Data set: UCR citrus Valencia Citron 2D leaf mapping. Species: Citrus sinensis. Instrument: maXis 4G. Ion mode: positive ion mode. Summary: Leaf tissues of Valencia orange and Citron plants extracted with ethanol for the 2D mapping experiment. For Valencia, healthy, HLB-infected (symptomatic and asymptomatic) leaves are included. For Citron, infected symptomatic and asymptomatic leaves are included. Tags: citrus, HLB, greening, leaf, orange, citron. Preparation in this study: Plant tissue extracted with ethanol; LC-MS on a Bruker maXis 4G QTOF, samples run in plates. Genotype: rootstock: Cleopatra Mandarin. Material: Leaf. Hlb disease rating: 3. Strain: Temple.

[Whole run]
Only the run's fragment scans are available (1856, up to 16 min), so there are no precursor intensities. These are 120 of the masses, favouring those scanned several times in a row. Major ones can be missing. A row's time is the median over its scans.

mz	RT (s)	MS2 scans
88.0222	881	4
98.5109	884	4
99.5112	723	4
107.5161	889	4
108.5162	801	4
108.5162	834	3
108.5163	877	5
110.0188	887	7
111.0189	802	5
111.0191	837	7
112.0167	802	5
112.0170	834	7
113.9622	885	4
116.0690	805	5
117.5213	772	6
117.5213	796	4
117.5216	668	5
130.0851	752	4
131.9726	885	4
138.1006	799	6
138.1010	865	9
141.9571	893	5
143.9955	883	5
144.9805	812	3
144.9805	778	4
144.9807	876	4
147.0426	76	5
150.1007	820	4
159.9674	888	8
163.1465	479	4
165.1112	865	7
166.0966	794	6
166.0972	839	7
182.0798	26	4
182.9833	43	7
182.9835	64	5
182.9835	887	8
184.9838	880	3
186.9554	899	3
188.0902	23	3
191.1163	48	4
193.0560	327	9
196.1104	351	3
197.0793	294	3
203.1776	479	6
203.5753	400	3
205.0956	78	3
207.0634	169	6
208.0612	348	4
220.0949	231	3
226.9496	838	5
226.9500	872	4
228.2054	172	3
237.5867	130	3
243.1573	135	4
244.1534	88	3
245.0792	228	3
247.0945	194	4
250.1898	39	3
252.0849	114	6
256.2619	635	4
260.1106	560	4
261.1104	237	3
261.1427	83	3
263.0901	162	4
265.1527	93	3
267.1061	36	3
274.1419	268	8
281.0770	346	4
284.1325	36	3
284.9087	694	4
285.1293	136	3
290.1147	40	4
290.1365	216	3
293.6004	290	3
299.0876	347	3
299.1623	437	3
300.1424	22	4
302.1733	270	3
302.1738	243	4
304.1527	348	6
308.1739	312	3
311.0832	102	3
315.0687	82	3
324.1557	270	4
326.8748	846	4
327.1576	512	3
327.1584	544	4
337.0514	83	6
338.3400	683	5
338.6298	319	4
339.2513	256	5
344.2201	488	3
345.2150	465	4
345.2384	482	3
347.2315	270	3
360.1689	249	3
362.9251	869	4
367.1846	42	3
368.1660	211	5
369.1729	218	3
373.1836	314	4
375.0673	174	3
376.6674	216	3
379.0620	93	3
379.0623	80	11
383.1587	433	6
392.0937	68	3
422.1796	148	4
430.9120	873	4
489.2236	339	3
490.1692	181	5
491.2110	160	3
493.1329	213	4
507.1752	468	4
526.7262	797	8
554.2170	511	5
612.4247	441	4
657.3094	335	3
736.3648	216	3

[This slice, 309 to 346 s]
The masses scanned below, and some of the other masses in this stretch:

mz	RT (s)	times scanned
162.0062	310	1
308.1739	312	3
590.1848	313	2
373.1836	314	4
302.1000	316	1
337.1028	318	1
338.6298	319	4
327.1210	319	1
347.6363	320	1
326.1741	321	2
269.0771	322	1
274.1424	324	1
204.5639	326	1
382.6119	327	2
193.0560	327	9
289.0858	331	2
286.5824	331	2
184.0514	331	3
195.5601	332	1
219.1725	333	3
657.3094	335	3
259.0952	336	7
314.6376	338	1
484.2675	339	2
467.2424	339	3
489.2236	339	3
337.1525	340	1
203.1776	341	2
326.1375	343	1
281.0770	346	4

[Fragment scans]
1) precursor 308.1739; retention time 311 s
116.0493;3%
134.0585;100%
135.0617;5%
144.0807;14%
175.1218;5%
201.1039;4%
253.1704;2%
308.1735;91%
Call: Ion C19H22N3O+, likely [M+H]+ of C19H21N3O; structure open. This scan alone may not settle the call.
Structure candidates for C19H21N3O [M+H]+, most likely first: Evodiamide, CNc1ccccc1C(=O)N(C)CCc1c[nH]c2ccccc12 (0.16); other (0.84)
Peak formulas, by exact mass: m/z 134.0585 C8H8NO+ loss of C11H14N2; m/z 144.0807 C10H10N+ loss of C9H12N2O; m/z 175.1218 C11H15N2+ loss of C8H7NO; m/z 308.1735 precursor

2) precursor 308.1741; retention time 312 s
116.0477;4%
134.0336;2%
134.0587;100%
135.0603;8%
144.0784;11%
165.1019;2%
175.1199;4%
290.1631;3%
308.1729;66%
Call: [M+H]+ of C19H21N3O, probably Evodiamide, CNc1ccccc1C(=O)N(C)CCc1c[nH]c2ccccc12.
Structure candidates for C19H21N3O [M+H]+, most likely first: Evodiamide, CNc1ccccc1C(=O)N(C)CCc1c[nH]c2ccccc12 (0.74); other (0.26)
Peak formulas, by exact mass: m/z 134.0587 C8H8NO+ from *C(=O)c1ccccc1NC; m/z 144.0784 C10H10N+ from *CCc1c[nH]c2ccccc12; m/z 308.1729 precursor

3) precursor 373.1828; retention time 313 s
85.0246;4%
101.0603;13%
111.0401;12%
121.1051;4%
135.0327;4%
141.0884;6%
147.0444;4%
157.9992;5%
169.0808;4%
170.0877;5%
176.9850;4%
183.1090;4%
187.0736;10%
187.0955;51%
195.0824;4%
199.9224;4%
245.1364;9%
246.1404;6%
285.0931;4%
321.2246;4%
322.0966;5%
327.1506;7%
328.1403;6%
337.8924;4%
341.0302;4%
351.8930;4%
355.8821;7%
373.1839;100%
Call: Best ion formula, uncertain: C18H29O8+. This scan alone may not settle the call.
Peak formulas, by exact mass: m/z 101.0603 C5H9O2+; m/z 141.0884 C8H13O2+; m/z 187.0736 C12H11O2+; m/z 187.0955 C9H15O4+ loss of C9H14O4; m/z 245.1364 C12H21O5+ loss of C6H8O3; m/z 285.0931 C13H17O7+ loss of C5H12O; m/z 373.1839 precursor

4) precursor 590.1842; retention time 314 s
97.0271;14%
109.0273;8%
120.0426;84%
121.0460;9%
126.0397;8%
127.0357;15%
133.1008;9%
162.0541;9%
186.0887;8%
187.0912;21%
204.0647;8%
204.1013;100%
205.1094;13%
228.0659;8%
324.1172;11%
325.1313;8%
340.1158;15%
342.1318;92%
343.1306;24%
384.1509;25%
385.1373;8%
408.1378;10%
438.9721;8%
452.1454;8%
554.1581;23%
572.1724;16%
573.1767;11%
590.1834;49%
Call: Mass differences fit H2O to 572.1724, 2 H2O to 554.1581. Small ions: 133.1008 C10H13+.

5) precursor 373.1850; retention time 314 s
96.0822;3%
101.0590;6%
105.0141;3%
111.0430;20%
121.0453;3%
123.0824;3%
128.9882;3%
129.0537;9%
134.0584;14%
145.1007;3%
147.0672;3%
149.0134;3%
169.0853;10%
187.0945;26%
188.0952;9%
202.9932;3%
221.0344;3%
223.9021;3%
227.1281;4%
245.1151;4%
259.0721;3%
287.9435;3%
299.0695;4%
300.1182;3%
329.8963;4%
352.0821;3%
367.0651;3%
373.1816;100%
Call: The ion is C18H29O8+. This scan alone may not settle the call.
Peak formulas, by exact mass: m/z 101.0590 C5H9O2+; m/z 111.0430 C6H7O2+; m/z 129.0537 C6H9O3+; m/z 145.1007 C11H13+; m/z 169.0853 C9H13O3+; m/z 187.0945 C9H15O4+ loss of C9H14O4; m/z 245.1151 C15H17O3+; m/z 373.1816 precursor

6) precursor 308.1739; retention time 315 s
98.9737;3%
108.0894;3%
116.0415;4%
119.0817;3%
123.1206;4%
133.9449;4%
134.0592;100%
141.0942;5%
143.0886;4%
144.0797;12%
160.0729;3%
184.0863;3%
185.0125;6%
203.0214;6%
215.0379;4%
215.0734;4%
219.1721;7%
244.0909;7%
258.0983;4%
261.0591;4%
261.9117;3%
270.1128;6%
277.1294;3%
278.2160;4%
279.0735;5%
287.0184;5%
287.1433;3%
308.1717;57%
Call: Ion C19H22N3O+, likely [M+H]+ of C19H21N3O; structure open. This scan alone may not settle the call.
Structure candidates for C19H21N3O [M+H]+, most likely first: Evodiamide, CNc1ccccc1C(=O)N(C)CCc1c[nH]c2ccccc12 (0.31); CNc1ccccc1C(=O)NCCCc1c[nH]c2ccccc12 (in silico) (0.03); other (0.66)
Peak formulas, by exact mass: m/z 134.0592 C8H8NO+ loss of C11H14N2; m/z 144.0797 C10H10N+ loss of C9H12N2O; m/z 308.1717 precursor

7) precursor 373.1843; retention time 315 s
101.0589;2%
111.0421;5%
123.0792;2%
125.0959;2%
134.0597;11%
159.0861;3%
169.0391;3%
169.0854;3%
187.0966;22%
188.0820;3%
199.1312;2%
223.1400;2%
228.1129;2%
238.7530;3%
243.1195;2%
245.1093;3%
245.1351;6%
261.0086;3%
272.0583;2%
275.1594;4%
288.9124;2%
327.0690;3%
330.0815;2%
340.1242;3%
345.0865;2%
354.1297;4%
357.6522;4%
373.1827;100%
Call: The ion is C18H29O8+. This scan alone may not settle the call.

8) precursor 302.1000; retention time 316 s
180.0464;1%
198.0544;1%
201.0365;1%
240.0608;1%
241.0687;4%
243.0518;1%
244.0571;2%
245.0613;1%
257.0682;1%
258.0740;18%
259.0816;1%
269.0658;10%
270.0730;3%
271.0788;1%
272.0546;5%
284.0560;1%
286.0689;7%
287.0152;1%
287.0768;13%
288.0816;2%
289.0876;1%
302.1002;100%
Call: Ion C16H16NO5+, likely [M+H]+ of C16H15NO5; structure open. Likely class: Quinolines and derivatives.
Structure candidates for C16H15NO5 [M+H]+, most likely first: Citpressine I, COc1cc(O)c2c(=O)c3ccc(O)c(OC)c3n(C)c2c1 (0.22); 1-hydroxy-3,5,6-trimethoxy-10H-acridin-9-one, COc1cc(O)c2c(=O)c3ccc(OC)c(OC)c3[nH]c2c1 (0.04); grandisine I, COc1cc(O)c2c(=O)c3ccc(OC)c(O)c3n(C)c2c1 (0.04); other (0.70)
Peak formulas, by exact mass: m/z 198.0544 C12H8NO2+ loss of C4H8O3; m/z 244.0571 C13H10NO4+ loss of C3H6O; m/z 258.0740 C14H12NO4+ loss of C2H4O; m/z 270.0730 C15H12NO4+ loss of CH4O; m/z 272.0546 C14H10NO5+ loss of C2H6; m/z 286.0689 C15H12NO5+ loss of CH4; m/z 302.1002 precursor

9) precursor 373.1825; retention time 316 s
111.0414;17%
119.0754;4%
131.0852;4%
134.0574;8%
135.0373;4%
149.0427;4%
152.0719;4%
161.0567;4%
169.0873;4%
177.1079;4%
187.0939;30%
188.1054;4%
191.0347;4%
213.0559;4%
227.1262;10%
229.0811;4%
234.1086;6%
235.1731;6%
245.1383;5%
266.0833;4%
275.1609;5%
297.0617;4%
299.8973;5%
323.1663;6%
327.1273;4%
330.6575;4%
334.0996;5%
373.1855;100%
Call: Best ion formula, uncertain: C18H29O8+. This scan alone may not settle the call.

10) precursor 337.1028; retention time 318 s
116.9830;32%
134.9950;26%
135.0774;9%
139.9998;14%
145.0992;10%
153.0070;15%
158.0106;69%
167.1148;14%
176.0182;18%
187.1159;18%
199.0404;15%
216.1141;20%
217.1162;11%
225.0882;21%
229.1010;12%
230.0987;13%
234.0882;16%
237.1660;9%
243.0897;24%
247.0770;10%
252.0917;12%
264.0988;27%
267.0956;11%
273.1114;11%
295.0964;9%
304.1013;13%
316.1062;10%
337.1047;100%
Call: Best ion formula, uncertain: C18H18NaO5+. This ion alone may not settle the call.

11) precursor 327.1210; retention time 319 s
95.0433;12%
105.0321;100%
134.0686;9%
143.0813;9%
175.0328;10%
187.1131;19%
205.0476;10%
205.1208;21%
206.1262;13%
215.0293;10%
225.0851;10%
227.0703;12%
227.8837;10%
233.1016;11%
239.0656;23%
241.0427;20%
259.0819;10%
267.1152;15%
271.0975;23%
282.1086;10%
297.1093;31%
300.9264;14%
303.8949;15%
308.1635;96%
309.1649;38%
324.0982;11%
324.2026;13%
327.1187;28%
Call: Best ion formula, uncertain: C19H19O5+. This scan alone may not settle the call.

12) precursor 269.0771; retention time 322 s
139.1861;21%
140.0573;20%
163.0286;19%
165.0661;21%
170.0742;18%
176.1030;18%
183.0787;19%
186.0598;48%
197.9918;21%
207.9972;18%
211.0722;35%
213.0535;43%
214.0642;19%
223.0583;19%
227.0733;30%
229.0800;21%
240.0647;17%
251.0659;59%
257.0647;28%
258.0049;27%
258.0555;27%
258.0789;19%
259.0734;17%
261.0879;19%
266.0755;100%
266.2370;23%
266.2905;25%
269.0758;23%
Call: Best ion formula, uncertain: C14H14NaO4+. This scan alone may not settle the call. Some main peaks are unassigned, so the spectrum may be mixed.

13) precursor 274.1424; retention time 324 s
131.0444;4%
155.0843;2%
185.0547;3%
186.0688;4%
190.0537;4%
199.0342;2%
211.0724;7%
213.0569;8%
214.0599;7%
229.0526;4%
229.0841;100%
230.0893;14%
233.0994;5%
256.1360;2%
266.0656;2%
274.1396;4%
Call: The ion is C16H20NO3+. This scan alone may not settle the call.
Peak formulas, by exact mass: m/z 211.0724 C14H11O2+; m/z 229.0841 C14H13O3+ loss of C2H7N; m/z 274.1396 precursor

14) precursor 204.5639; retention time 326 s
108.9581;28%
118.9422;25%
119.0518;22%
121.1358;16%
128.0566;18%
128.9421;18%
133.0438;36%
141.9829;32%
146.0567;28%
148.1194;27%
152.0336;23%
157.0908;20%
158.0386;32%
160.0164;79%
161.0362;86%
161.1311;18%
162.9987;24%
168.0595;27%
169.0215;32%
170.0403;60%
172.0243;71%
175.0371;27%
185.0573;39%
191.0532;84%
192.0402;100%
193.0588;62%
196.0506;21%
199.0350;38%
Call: Unassigned.

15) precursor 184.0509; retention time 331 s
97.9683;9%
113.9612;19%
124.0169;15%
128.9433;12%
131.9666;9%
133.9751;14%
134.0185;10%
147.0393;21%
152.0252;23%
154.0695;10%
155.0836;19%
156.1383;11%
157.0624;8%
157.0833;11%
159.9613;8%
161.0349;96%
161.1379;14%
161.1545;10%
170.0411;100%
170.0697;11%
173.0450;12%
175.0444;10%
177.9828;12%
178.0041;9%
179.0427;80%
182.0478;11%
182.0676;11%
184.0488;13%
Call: No annotation.

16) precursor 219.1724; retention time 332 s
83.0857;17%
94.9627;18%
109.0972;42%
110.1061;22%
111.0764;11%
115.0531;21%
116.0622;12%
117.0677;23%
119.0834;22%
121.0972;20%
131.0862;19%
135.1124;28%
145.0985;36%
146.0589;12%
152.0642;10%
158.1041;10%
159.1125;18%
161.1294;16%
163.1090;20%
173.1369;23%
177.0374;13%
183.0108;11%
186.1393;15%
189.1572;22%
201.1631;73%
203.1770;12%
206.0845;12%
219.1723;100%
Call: Best ion formula, uncertain: C15H23O+.

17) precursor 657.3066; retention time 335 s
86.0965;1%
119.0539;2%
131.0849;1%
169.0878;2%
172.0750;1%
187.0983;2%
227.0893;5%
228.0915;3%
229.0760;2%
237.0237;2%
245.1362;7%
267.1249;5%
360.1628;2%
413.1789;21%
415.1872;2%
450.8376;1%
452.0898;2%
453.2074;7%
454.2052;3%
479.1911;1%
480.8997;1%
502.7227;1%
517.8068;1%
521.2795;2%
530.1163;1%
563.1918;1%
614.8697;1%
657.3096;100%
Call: Small ions: 131.0849 C10H11+, 86.0965 C5H12N+.

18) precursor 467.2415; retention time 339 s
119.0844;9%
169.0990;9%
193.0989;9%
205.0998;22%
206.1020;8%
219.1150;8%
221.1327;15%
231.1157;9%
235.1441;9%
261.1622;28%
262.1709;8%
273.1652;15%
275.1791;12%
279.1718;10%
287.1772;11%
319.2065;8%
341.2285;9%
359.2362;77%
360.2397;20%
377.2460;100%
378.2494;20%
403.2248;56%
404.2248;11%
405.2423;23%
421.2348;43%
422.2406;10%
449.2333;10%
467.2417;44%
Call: Best ion formula, uncertain: C28H35O6+.
Peak formulas, by exact mass: m/z 119.0844 C9H11+; m/z 169.0990 C13H13+; m/z 193.0989 C15H13+; m/z 205.0998 C16H13+; m/z 219.1150 C17H15+; m/z 221.1327 C17H17+; m/z 231.1157 C18H15+; m/z 235.1441 C18H19+; m/z 261.1622 C20H21+; m/z 273.1652 C14H25O5+ loss of C14H10O; m/z 275.1791 C21H23+ loss of C7H12O6; m/z 279.1718 C20H23O+ loss of C8H12O5; m/z 287.1772 C22H23+ loss of C6H12O6; m/z 359.2362 C26H31O+ loss of C2H4O5; m/z 377.2460 C26H33O2+ loss of C2H2O4; m/z 403.2248 C27H31O3+ loss of CH2O2 + H2O; m/z 405.2423 C27H33O3+ loss of CH2O3; m/z 421.2348 C27H33O4+ loss of CH2O2; m/z 467.2417 precursor

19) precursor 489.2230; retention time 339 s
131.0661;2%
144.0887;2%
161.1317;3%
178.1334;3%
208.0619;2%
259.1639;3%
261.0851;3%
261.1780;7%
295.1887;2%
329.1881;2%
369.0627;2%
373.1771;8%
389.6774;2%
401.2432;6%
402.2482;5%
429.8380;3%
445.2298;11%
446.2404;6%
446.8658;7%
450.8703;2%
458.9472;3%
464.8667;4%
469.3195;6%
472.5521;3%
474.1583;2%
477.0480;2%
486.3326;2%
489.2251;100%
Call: The ion is C28H34NaO6+. This scan alone may not settle the call.

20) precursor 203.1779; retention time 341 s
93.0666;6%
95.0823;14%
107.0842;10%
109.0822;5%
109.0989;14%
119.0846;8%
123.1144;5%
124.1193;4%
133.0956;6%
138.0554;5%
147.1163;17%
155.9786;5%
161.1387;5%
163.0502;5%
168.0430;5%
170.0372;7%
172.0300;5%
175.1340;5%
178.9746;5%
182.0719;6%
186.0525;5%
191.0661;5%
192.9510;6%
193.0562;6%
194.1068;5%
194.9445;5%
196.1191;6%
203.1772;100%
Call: Best ion formula, uncertain: C15H23+.

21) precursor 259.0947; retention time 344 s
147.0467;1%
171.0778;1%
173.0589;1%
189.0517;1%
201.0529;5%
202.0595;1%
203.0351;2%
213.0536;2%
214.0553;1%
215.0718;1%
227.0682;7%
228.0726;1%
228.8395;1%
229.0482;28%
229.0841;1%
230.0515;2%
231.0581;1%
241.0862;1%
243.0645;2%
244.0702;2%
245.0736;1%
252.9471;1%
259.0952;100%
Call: The ion is C15H15O4+.
Peak formulas, by exact mass: m/z 201.0529 C12H9O3+ loss of C3H6O; m/z 213.0536 C13H9O3+ loss of C2H6O; m/z 227.0682 C14H11O3+ loss of CH4O; m/z 229.0482 C13H9O4+ loss of C2H6; m/z 229.0841 C14H13O3+ loss of CH2O; m/z 243.0645 C14H11O4+ loss of CH4; m/z 259.0952 precursor

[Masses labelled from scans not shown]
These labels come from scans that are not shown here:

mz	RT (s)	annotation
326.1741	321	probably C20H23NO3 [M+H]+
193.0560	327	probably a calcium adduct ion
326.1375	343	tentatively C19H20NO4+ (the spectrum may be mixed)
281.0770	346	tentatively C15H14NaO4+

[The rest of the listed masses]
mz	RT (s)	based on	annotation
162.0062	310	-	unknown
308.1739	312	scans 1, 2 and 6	likely Evodiamide, C19H21N3O [M+H]+
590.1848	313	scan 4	unknown
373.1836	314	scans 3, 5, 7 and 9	tentatively C18H29O8+
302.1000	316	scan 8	probably C16H15NO5 [M+H]+
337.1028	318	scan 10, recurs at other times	tentatively C18H18NaO5+ (perhaps background, or a peak's tail)
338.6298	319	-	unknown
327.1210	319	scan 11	tentatively C19H19O5+
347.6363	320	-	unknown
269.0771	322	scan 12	tentatively C14H14NaO4+ (the spectrum may be mixed)
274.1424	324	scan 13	probably C16H20NO3+
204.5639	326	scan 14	unknown
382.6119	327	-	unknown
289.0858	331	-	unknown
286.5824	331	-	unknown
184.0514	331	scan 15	unknown
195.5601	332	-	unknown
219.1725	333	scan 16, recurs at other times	tentatively C15H23O+ (perhaps background, or a peak's tail)
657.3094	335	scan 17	unknown
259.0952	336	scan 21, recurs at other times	C15H15O4+ (perhaps background, or a peak's tail)
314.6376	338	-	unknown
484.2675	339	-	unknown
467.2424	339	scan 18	tentatively C28H35O6+
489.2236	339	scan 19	probably C28H34NaO6+
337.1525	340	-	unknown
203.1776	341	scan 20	tentatively C15H23+